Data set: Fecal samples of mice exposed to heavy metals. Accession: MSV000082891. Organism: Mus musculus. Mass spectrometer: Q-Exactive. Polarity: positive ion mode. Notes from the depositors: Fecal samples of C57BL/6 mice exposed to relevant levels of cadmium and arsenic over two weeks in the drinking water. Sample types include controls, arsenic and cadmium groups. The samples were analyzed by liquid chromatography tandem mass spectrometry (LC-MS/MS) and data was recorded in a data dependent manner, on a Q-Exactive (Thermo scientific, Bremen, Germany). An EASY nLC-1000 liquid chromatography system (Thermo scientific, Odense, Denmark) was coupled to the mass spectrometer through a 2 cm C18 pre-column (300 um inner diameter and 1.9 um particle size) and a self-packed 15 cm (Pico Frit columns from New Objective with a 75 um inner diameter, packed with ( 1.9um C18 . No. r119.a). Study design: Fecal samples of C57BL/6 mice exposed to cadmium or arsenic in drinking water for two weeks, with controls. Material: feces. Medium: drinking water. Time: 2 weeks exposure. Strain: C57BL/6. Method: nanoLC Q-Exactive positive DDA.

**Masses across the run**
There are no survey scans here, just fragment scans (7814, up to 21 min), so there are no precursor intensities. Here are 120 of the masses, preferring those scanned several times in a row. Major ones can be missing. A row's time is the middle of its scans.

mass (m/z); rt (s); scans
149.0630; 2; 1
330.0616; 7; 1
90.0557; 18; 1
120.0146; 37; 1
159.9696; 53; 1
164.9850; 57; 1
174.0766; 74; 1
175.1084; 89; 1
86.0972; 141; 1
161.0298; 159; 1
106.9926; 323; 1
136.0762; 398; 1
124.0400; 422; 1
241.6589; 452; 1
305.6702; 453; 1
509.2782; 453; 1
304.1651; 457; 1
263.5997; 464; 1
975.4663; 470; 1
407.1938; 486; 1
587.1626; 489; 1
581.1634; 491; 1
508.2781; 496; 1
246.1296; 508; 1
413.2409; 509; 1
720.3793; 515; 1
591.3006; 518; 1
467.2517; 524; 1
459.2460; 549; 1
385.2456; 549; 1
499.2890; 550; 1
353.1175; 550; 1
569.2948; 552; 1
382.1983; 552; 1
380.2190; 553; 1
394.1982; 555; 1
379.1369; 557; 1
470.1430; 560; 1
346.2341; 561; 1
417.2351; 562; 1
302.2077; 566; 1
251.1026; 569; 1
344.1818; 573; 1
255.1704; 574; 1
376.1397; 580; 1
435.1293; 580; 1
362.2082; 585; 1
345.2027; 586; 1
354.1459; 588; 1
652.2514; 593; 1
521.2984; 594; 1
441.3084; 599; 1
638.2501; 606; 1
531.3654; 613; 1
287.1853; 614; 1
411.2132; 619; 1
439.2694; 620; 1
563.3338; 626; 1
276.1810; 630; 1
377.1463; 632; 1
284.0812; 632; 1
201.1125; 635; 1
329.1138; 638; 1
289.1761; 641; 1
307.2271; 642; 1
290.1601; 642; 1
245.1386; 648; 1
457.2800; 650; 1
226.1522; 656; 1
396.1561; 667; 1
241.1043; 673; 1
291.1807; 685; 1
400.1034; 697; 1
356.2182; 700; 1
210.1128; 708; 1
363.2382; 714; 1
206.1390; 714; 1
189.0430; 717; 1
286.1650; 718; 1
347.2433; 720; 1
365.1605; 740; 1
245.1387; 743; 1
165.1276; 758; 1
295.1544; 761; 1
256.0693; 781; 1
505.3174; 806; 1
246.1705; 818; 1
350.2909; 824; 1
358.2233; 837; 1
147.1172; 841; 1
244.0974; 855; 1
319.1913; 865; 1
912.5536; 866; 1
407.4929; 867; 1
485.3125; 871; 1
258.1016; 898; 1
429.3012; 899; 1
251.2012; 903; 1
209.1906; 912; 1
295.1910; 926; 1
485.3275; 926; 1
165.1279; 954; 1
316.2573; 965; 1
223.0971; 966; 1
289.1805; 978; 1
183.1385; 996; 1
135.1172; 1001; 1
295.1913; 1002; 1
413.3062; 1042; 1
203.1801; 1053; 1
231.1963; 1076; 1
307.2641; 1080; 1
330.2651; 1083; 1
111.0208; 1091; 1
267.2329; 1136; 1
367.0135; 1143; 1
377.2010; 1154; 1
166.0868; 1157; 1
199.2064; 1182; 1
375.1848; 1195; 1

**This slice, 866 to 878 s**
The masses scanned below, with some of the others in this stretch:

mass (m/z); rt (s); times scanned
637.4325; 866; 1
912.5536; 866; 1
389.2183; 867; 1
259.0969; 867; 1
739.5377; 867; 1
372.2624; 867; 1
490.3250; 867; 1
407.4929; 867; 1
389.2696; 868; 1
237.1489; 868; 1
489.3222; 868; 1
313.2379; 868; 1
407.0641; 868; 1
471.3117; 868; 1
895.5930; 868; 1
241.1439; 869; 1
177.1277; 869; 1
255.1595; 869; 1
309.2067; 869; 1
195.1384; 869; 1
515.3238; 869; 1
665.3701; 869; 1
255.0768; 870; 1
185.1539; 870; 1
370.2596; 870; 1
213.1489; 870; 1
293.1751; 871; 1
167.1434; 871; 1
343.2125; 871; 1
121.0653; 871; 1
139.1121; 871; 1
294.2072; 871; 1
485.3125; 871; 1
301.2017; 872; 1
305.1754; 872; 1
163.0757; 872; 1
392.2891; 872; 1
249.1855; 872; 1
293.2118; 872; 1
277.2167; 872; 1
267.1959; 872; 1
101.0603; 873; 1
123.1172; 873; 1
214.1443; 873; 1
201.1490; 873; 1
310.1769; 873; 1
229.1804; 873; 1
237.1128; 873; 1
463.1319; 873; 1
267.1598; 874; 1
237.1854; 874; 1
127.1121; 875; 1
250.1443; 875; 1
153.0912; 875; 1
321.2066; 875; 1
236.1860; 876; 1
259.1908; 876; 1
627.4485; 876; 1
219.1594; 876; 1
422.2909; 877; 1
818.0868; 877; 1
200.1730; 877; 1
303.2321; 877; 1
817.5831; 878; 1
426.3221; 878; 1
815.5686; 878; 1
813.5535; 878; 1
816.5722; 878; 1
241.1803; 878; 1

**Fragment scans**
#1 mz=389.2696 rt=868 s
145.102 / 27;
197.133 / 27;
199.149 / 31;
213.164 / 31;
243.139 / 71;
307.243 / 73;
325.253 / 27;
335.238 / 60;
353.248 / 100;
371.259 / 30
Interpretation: Composition C24H37O4+; not identified further. Confidence 1.00. Class: Steroids and steroid derivatives.
Peaks:
371.259 C24H35O3+
353.248 C24H33O2+
335.238 C24H31O+
325.253 C23H33O+
307.243 C23H31+
243.139 C16H19O2+
213.164 C16H21+
199.149 C15H19+
197.133 C15H17+
145.102 C11H13+

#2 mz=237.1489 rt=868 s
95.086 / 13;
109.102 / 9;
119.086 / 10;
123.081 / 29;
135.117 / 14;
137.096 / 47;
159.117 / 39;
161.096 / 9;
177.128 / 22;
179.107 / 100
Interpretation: Composition C14H21O3+; not identified further. Confidence 1.00.
Peaks:
179.107 C11H15O2+
177.128 C12H17O+
161.096 C11H13O+
159.117 C12H15+
137.096 C9H13O+
135.117 C10H15+
123.081 C8H11O+
119.086 C9H11+
109.102 C8H13+
95.086 C7H11+

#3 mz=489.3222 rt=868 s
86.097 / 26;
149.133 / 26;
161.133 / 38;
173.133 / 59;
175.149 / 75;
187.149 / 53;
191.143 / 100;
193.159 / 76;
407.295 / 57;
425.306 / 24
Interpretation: Neutral losses: CH2O2 + H2O to 425.306. Fragments with one fitting formula: 173.133 C13H17+, 161.133 C12H17+, 149.133 C11H17+, 86.097 C5H12N+. No confident formula. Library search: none.

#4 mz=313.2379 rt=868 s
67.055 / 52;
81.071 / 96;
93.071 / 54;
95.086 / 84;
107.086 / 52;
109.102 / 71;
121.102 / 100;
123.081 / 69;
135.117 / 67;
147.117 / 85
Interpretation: Level 3: related to FA 18:3;O, with +H2O (+18.0106 Da). Ion formula C18H33O4+. Reads as water added: a hydrated form, or a less dehydrated ion of the same compound. The formula is firmer than the structure.
Peaks:
147.117 C11H15+
135.117 C10H15+
123.081 C8H11O+
121.102 C9H13+
109.102 C8H13+
107.086 C8H11+
95.086 C7H11+
93.071 C7H9+
81.071 C6H9+
67.055 C5H7+

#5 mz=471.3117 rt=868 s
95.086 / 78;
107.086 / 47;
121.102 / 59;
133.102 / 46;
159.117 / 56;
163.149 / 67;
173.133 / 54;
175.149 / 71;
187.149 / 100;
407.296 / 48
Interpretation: Neutral losses: CH2O2 + H2O to 407.296. Fragments with one fitting formula: 173.133 C13H17+, 163.149 C12H19+, 159.117 C12H15+, 133.102 C10H13+, 121.102 C9H13+, 107.086 C8H11+, 95.086 C7H11+. No confident formula. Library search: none.

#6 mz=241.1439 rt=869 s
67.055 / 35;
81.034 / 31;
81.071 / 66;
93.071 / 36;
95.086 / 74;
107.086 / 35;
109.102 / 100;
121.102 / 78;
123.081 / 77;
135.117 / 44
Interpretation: C13H21O4+; most likely C13H20O4 as [M+H]+. No structure assigned. Confidence 0.75.
Peaks:
135.117 C10H15+
123.081 C8H11O+
121.102 C9H13+
109.102 C8H13+
107.086 C8H11+
95.086 C7H11+
93.071 C7H9+
81.071 C6H9+
81.034 C5H5O+
67.055 C5H7+

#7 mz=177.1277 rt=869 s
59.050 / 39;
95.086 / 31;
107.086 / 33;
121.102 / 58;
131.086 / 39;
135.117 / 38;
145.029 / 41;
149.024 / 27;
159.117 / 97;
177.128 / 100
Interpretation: Composition C12H17O+; not identified further. Confidence 1.00.
Peaks:
177.128 precursor
159.117 C12H15+
135.117 C10H15+
131.086 C10H11+
121.102 C9H13+
107.086 C8H11+
95.086 C7H11+
59.050 C3H7O+

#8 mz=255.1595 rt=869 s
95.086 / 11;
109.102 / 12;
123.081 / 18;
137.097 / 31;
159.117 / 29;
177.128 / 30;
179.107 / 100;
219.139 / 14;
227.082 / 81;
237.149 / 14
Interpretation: C14H23O4+; most likely C14H22O4 as [M+H]+. No structure assigned. Confidence 0.88.
Peaks:
237.149 C14H21O3+
219.139 C14H19O2+
179.107 C11H15O2+
177.128 C12H17O+
159.117 C12H15+
137.097 C9H13O+
123.081 C8H11O+
109.102 C8H13+
95.086 C7H11+

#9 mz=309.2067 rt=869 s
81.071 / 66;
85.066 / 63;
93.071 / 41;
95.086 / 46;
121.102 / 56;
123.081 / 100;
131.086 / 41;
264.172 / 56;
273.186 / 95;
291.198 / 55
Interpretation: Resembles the [M+H-2H2O]+ spectrum of FA 18:2;O3 (m/z 293.2111); the precursor differs by +O. That gives C18H29O4+. Treat the relationship as a lead only.
Peaks:
291.198 C18H27O3+
273.186 C18H25O2+
131.086 C10H11+
123.081 C8H11O+
121.102 C9H13+
95.086 C7H11+
93.071 C7H9+
85.066 C5H9O+
81.071 C6H9+

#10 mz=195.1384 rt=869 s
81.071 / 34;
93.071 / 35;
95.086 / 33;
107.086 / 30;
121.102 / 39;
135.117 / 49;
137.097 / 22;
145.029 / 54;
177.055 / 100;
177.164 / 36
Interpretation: Composition C12H19O2+; not identified further. Confidence 1.00.
Peaks:
137.097 C9H13O+
135.117 C10H15+
121.102 C9H13+
107.086 C8H11+
95.086 C7H11+
93.071 C7H9+
81.071 C6H9+

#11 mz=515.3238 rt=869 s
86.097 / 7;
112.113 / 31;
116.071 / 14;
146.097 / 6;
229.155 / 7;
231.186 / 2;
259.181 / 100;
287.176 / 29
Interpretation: C28H43N4O5+; most likely C28H42N4O5 as [M+H]+. No structure assigned. Confidence 0.84.
Peaks:
287.176 C17H23N2O2+
259.181 C16H23N2O+
229.155 C11H21N2O3+
146.097 C10H12N+
116.071 C5H10NO2+
112.113 C7H14N+
86.097 C5H12N+

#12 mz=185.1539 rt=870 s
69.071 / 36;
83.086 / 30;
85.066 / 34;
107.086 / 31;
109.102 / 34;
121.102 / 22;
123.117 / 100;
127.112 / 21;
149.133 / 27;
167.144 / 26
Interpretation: C11H21O2+; most likely C11H20O2 as [M+H]+. No structure assigned. Confidence 0.92.
Peaks:
167.144 C11H19O+
149.133 C11H17+
127.112 C8H15O+
123.117 C9H15+
121.102 C9H13+
109.102 C8H13+
107.086 C8H11+
85.066 C5H9O+
83.086 C6H11+
69.071 C5H9+

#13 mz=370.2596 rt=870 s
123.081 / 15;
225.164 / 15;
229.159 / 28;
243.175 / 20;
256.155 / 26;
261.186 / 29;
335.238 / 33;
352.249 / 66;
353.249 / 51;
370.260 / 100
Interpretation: Composition C20H36NO5+; not identified further. Confidence 0.95.
Peaks:
370.260 precursor
352.249 C20H34NO4+
261.186 C17H25O2+
256.155 C13H22NO4+
243.175 C17H23O+
225.164 C17H21+
123.081 C8H11O+

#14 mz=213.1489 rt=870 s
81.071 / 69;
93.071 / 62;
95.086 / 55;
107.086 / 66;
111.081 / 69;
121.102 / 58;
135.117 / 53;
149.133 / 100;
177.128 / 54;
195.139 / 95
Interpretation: Precursor ion composition C12H21O3+; no structure assigned.
Peaks:
195.139 C12H19O2+
177.128 C12H17O+
149.133 C11H17+
135.117 C10H15+
121.102 C9H13+
111.081 C7H11O+
107.086 C8H11+
95.086 C7H11+
93.071 C7H9+
81.071 C6H9+

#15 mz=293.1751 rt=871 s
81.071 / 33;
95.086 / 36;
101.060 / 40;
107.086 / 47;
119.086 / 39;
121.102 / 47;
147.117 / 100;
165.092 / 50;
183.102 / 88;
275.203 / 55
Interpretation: Composition C17H25O4+; not identified further. Confidence 0.99.
Peaks:
183.102 C10H15O3+
165.092 C10H13O2+
147.117 C11H15+
121.102 C9H13+
119.086 C9H11+
107.086 C8H11+
101.060 C5H9O2+
95.086 C7H11+
81.071 C6H9+

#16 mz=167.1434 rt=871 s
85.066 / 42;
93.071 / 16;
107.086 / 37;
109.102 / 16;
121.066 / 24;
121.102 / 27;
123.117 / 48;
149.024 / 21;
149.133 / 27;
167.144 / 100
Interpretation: Composition C11H19O+; not identified further. Confidence 1.00.
Chance of each structure for C11H18O [M+H]+:
2,6,6-Trimethyl-1-cyclohexene-1-acetaldehyde, CC1=C(CC=O)C(C)(C)CCC1 0.24
not listed 0.76
Peaks:
167.144 precursor
149.133 C11H17+
123.117 C9H15+
121.102 C9H13+
109.102 C8H13+
107.086 C8H11+
93.071 C7H9+
85.066 C5H9O+

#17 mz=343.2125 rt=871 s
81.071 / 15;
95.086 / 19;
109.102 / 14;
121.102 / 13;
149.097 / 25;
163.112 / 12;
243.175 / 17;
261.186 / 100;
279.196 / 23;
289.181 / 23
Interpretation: C18H31O6+; most likely C18H30O6 as [M+H]+. No structure assigned. Confidence 0.94.
Peaks:
289.181 C18H25O3+
279.196 C17H27O3+
261.186 C17H25O2+
243.175 C17H23O+
163.112 C11H15O+
149.097 C10H13O+
121.102 C9H13+
109.102 C8H13+
95.086 C7H11+
81.071 C6H9+

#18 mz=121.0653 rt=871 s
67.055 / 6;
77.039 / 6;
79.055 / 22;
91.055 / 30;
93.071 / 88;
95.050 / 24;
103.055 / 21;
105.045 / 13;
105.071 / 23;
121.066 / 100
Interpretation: Composition C8H9O+; not identified further. Confidence 1.00.
Peaks:
121.066 precursor
103.055 C8H7+
95.050 C6H7O+
93.071 C7H9+
91.055 C7H7+
79.055 C6H7+
77.039 C6H5+
67.055 C5H7+

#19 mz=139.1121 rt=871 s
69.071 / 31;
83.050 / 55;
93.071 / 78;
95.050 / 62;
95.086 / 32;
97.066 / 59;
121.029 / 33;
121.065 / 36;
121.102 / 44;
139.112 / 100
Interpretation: Composition C9H15O+; not identified further. Confidence 1.00.
Peaks:
139.112 precursor
121.102 C9H13+
97.066 C6H9O+
95.086 C7H11+
95.050 C6H7O+
93.071 C7H9+
83.050 C5H7O+
69.071 C5H9+

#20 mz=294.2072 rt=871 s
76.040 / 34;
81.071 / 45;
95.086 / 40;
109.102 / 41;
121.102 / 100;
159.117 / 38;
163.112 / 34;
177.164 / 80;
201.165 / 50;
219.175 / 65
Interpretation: Composition C17H28NO3+; not identified further. Confidence 0.99.
Peaks:
219.175 C15H23O+
201.165 C15H21+
177.164 C13H21+
163.112 C11H15O+
159.117 C12H15+
121.102 C9H13+
109.102 C8H13+
95.086 C7H11+
81.071 C6H9+
76.040 C2H6NO2+

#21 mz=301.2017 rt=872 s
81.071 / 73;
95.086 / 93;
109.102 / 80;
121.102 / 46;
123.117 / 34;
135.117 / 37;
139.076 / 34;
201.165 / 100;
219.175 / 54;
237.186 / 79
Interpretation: C16H29O5+; most likely C16H28O5 as [M+H]+. No structure assigned. Confidence 0.97.
Chance of each structure for C16H28O5 [M+H]+:
O=C(O)CCCCCCCC(=O)CCCCCCC(=O)O (in silico) 0.11
not listed 0.89
Peaks:
237.186 C15H25O2+
219.175 C15H23O+
201.165 C15H21+
139.076 C8H11O2+
135.117 C10H15+
123.117 C9H15+
121.102 C9H13+
109.102 C8H13+
95.086 C7H11+
81.071 C6H9+

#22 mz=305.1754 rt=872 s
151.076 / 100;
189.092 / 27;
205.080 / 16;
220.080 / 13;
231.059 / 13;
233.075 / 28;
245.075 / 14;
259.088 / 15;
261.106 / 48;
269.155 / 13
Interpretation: C18H25O4+; most likely C18H24O4 as [M+H]+. No structure assigned. Confidence 0.96.
Chance of each structure for C18H24O4 [M+H]+:
CC(=CCCC1(C)CCc2cc(O)c(C)c(C)c2O1)C(=O)O (in silico) 0.11
not listed 0.89
Peaks:
269.155 C18H21O2+
189.092 C12H13O2+
151.076 C9H11O2+

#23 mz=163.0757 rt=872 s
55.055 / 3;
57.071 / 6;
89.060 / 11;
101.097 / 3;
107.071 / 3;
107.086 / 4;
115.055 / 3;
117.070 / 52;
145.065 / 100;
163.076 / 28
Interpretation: C10H11O2+; most likely C10H10O2 as [M+H]+. No structure assigned. Confidence 0.98.
Peaks:
163.076 precursor
145.065 C10H9O+
117.070 C9H9+

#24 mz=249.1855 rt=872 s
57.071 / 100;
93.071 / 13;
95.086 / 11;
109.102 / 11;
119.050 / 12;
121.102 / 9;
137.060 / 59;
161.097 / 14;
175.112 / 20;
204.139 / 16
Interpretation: Composition C16H25O2+; not identified further. Confidence 0.99.
Peaks:
175.112 C12H15O+
161.097 C11H13O+
137.060 C8H9O2+
121.102 C9H13+
119.050 C8H7O+
109.102 C8H13+
95.086 C7H11+
93.071 C7H9+
57.071 C4H9+

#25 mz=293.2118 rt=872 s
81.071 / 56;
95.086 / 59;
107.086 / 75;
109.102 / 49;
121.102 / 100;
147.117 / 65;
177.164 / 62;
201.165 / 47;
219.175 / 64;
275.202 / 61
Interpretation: Composition C18H29O3+; not identified further. Confidence 1.00.
Peaks:
275.202 C18H27O2+
219.175 C15H23O+
201.165 C15H21+
177.164 C13H21+
147.117 C11H15+
121.102 C9H13+
109.102 C8H13+
107.086 C8H11+
95.086 C7H11+
81.071 C6H9+

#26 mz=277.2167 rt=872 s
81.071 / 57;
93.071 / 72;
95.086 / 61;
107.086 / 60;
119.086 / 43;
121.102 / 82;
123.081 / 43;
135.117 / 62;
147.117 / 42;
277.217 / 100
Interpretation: Composition C18H29O2+; not identified further. Confidence 1.00. Class: Fatty Acyls.
Peaks:
277.217 precursor
147.117 C11H15+
135.117 C10H15+
123.081 C8H11O+
121.102 C9H13+
119.086 C9H11+
107.086 C8H11+
95.086 C7H11+
93.071 C7H9+
81.071 C6H9+

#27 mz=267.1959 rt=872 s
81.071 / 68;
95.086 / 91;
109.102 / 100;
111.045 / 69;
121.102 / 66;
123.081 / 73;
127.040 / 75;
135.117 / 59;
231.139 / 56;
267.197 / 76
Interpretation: Composition C16H27O3+; not identified further. Confidence 0.99.
Peaks:
267.197 precursor
135.117 C10H15+
127.040 C6H7O3+
123.081 C8H11O+
121.102 C9H13+
111.045 C6H7O2+
109.102 C8H13+
95.086 C7H11+
81.071 C6H9+

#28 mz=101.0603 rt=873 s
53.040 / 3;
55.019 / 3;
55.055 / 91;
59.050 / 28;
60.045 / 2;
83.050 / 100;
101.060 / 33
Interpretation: Composition C5H9O2+; not identified further. Confidence 1.00. Class: Lactones.
Peaks:
101.060 precursor
83.050 C5H7O+
59.050 C3H7O+
55.055 C4H7+

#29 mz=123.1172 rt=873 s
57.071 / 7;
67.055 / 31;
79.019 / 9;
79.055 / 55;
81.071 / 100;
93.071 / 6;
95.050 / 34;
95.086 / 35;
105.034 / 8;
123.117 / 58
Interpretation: Composition C9H15+; not identified further. Confidence 1.00.
Peaks:
123.117 precursor
95.086 C7H11+
93.071 C7H9+
81.071 C6H9+
79.055 C6H7+
67.055 C5H7+
57.071 C4H9+

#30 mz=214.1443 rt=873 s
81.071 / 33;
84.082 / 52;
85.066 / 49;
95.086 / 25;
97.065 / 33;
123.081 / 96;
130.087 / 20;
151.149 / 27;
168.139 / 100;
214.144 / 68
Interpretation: C11H20NO3+; most likely C11H19NO3 as [M+H]+. No structure assigned. Confidence 0.84.
Peaks:
214.144 precursor
168.139 C10H18NO+
130.087 C6H12NO2+
123.081 C8H11O+
97.065 C6H9O+
95.086 C7H11+
85.066 C5H9O+
84.082 C5H10N+
81.071 C6H9+

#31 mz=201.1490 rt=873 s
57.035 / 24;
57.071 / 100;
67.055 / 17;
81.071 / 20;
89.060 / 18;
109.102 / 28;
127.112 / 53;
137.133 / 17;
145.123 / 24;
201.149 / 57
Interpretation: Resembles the [M+H-H2O]+ spectrum of MG 12:0 (m/z 257.2111); the precursor differs by -C4H8. Ion formula C11H21O3+. The scaffold is a hypothesis.
Peaks:
201.149 precursor
145.123 C8H17O2+
127.112 C8H15O+
109.102 C8H13+
81.071 C6H9+
67.055 C5H7+
57.071 C4H9+
57.035 C3H5O+

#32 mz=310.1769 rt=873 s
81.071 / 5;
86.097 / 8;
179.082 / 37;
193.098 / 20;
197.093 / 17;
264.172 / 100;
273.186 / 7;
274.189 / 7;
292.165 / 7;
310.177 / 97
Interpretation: C15H24N3O4+; most likely C15H23N3O4 as [M+H]+. No structure assigned. Confidence 0.95. Class: Carboxylic acids and derivatives.
Peaks:
310.177 precursor
264.172 C14H22N3O2+
197.093 C9H13N2O3+
193.098 C10H13N2O2+
179.082 C9H11N2O2+
86.097 C5H12N+
81.071 C6H9+

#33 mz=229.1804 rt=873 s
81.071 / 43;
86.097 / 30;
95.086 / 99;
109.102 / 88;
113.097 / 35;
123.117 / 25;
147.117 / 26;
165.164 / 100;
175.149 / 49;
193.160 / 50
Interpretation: Best formula C13H24O3 as [M+H]+; not identified further.
Peaks:
193.160 C13H21O+
175.149 C13H19+
165.164 C12H21+
147.117 C11H15+
123.117 C9H15+
113.097 C7H13O+
109.102 C8H13+
95.086 C7H11+
81.071 C6H9+

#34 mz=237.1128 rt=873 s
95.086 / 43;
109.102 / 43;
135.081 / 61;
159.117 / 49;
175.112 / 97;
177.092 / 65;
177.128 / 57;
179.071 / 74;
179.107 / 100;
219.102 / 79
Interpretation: Composition C13H17O4+; not identified further. Confidence 1.00.
Peaks:
219.102 C13H15O3+
179.107 C11H15O2+
179.071 C10H11O3+
177.092 C11H13O2+
175.112 C12H15O+
159.117 C12H15+
135.081 C9H11O+
109.102 C8H13+
95.086 C7H11+

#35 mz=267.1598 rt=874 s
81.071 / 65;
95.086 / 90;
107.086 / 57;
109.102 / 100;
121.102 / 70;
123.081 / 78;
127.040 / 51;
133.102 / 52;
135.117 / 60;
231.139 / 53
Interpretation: Composition C15H23O4+; not identified further. Confidence 1.00.
Chance of each structure:
Dihydroartemisinin, CC1CCC2C(C)C(O)OC3OC4(C)CCC1C32OO4 as [M+H-H2O]+ 0.08
CC1=COC2OC3(C)CCC4C(C)CCC1C24OO3 as [M+H]+ 0.05
Deoxyartemisinin, CC1CCC2C(C)C(=O)OC3OC4(C)CCC1C32O4 as [M+H]+ 0.04
not listed 0.83
Peaks:
231.139 C15H19O2+
135.117 C10H15+
133.102 C10H13+
127.040 C6H7O3+
123.081 C8H11O+
121.102 C9H13+
109.102 C8H13+
107.086 C8H11+
95.086 C7H11+
81.071 C6H9+

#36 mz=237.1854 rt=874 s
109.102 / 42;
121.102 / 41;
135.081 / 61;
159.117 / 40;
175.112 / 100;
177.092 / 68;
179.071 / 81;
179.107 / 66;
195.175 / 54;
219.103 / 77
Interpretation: C15H25O2+; most likely C15H24O2 as [M+H]+. No structure assigned. Confidence 0.94.
Peaks:
195.175 C13H23O+
179.107 C11H15O2+
175.112 C12H15O+
159.117 C12H15+
135.081 C9H11O+
121.102 C9H13+
109.102 C8H13+

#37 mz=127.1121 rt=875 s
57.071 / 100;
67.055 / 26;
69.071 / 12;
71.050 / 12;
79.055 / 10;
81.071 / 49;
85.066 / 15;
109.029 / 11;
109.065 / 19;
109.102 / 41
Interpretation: Composition C8H15O+; not identified further. Confidence 1.00.
Peaks:
109.102 C8H13+
85.066 C5H9O+
81.071 C6H9+
79.055 C6H7+
71.050 C4H7O+
69.071 C5H9+
67.055 C5H7+
57.071 C4H9+

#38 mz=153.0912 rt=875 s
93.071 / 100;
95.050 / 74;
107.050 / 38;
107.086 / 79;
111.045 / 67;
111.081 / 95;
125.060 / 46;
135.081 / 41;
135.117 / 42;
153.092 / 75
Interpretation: Composition C9H13O2+; not identified further. Confidence 1.00.
Peaks:
153.092 precursor
135.081 C9H11O+
125.060 C7H9O2+
111.081 C7H11O+
111.045 C6H7O2+
107.086 C8H11+
107.050 C7H7O+
95.050 C6H7O+
93.071 C7H9+

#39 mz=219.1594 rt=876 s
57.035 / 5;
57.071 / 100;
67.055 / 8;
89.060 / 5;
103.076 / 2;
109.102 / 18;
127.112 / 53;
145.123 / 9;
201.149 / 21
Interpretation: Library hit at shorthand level: MG 8:0 | C11H22O4 | [M+H]+.
Peaks:
201.149 C11H21O3+
145.123 C8H17O2+
127.112 C8H15O+
109.102 C8H13+
103.076 C5H11O2+
89.060 C4H9O2+
67.055 C5H7+
57.071 C4H9+
57.035 C3H5O+

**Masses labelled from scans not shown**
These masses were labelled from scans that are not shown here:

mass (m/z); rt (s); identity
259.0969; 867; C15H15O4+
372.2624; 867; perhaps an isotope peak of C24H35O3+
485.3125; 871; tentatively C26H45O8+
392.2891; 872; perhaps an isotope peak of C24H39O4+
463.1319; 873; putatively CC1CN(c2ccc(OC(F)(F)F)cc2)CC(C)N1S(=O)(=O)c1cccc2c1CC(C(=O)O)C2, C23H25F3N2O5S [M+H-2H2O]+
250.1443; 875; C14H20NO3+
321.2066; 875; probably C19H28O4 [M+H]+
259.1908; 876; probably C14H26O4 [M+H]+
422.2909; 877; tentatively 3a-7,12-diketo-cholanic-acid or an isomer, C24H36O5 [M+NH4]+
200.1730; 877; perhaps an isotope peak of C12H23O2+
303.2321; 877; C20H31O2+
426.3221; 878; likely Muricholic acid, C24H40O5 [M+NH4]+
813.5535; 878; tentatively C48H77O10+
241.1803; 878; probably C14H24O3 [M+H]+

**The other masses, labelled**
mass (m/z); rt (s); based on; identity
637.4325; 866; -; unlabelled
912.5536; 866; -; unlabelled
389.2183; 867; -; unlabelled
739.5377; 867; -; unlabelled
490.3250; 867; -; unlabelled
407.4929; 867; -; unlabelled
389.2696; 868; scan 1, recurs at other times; C24H37O4+ (perhaps background, or a peak's tail)
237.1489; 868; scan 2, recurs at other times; C14H21O3+ (perhaps background, or a peak's tail)
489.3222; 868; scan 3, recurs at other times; unlabelled (perhaps background, or a peak's tail)
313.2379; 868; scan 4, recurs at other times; C18H33O4+ (perhaps background, or a peak's tail)
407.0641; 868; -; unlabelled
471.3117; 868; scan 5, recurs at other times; unlabelled (perhaps background, or a peak's tail)
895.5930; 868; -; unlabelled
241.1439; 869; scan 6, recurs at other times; probably C13H20O4 [M+H]+ (perhaps background, or a peak's tail)
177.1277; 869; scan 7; C12H17O+
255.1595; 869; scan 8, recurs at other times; probably C14H22O4 [M+H]+ (perhaps background, or a peak's tail)
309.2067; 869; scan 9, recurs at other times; C18H29O4+ (perhaps background, or a peak's tail)
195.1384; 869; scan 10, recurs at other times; C12H19O2+ (perhaps background, or a peak's tail)
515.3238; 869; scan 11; probably C28H42N4O5 [M+H]+
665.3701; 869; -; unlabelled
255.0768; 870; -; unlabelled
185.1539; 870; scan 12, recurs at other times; probably C11H20O2 [M+H]+ (perhaps background, or a peak's tail)
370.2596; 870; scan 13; C20H36NO5+
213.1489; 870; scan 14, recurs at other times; C12H21O3+ (perhaps background, or a peak's tail)
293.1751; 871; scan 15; C17H25O4+
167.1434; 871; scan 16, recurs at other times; C11H19O+ (perhaps background, or a peak's tail)
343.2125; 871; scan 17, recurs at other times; probably C18H30O6 [M+H]+ (perhaps background, or a peak's tail)
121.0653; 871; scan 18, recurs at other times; C8H9O+ (perhaps background, or a peak's tail)
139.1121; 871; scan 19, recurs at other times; C9H15O+ (perhaps background, or a peak's tail)
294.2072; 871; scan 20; C17H28NO3+
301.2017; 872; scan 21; probably C16H28O5 [M+H]+
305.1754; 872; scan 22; probably C18H24O4 [M+H]+
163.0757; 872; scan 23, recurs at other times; probably C10H10O2 [M+H]+ (perhaps background, or a peak's tail)
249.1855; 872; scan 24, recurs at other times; C16H25O2+ (perhaps background, or a peak's tail)
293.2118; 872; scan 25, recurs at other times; C18H29O3+ (perhaps background, or a peak's tail)
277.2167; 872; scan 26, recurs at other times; C18H29O2+ (perhaps background, or a peak's tail)
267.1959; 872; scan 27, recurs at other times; C16H27O3+ (perhaps background, or a peak's tail)
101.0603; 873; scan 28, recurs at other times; C5H9O2+ (perhaps background, or a peak's tail)
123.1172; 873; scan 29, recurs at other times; C9H15+ (perhaps background, or a peak's tail)
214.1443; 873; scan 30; probably C11H19NO3 [M+H]+
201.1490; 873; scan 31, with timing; probably [M+H-H2O]+ of the molecule that gives 219.1594 (putatively MG 8:0)
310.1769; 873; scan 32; probably C15H23N3O4 [M+H]+
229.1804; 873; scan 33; probably C13H24O3 [M+H]+
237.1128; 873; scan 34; C13H17O4+
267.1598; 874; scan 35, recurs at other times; C15H23O4+ (perhaps background, or a peak's tail)
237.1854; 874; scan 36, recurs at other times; probably C15H24O2 [M+H]+ (perhaps background, or a peak's tail)
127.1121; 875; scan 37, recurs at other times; C8H15O+ (perhaps background, or a peak's tail)
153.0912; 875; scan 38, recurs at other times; C9H13O2+ (perhaps background, or a peak's tail)
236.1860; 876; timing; probably [M+NH4]+ of the molecule that gives 219.1594 (putatively MG 8:0)
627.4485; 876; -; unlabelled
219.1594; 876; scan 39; putatively MG 8:0, C11H22O4 [M+H]+
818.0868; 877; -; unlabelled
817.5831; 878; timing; probably [2M+H]+ of the molecule that gives 426.3221 (likely Muricholic acid)
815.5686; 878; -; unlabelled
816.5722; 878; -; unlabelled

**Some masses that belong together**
- At 876 s, 3 masses probably come from one molecule, putatively MG 8:0 (C11H22O4): 219.1594 [M+H]+, 236.1860 [M+NH4]+ and 201.1490 [M+H-H2O]+.
- At 878 s, 2 masses probably come from one molecule, likely Muricholic acid (C24H40O5): 426.3221 [M+NH4]+ and 817.5831 [2M+H]+.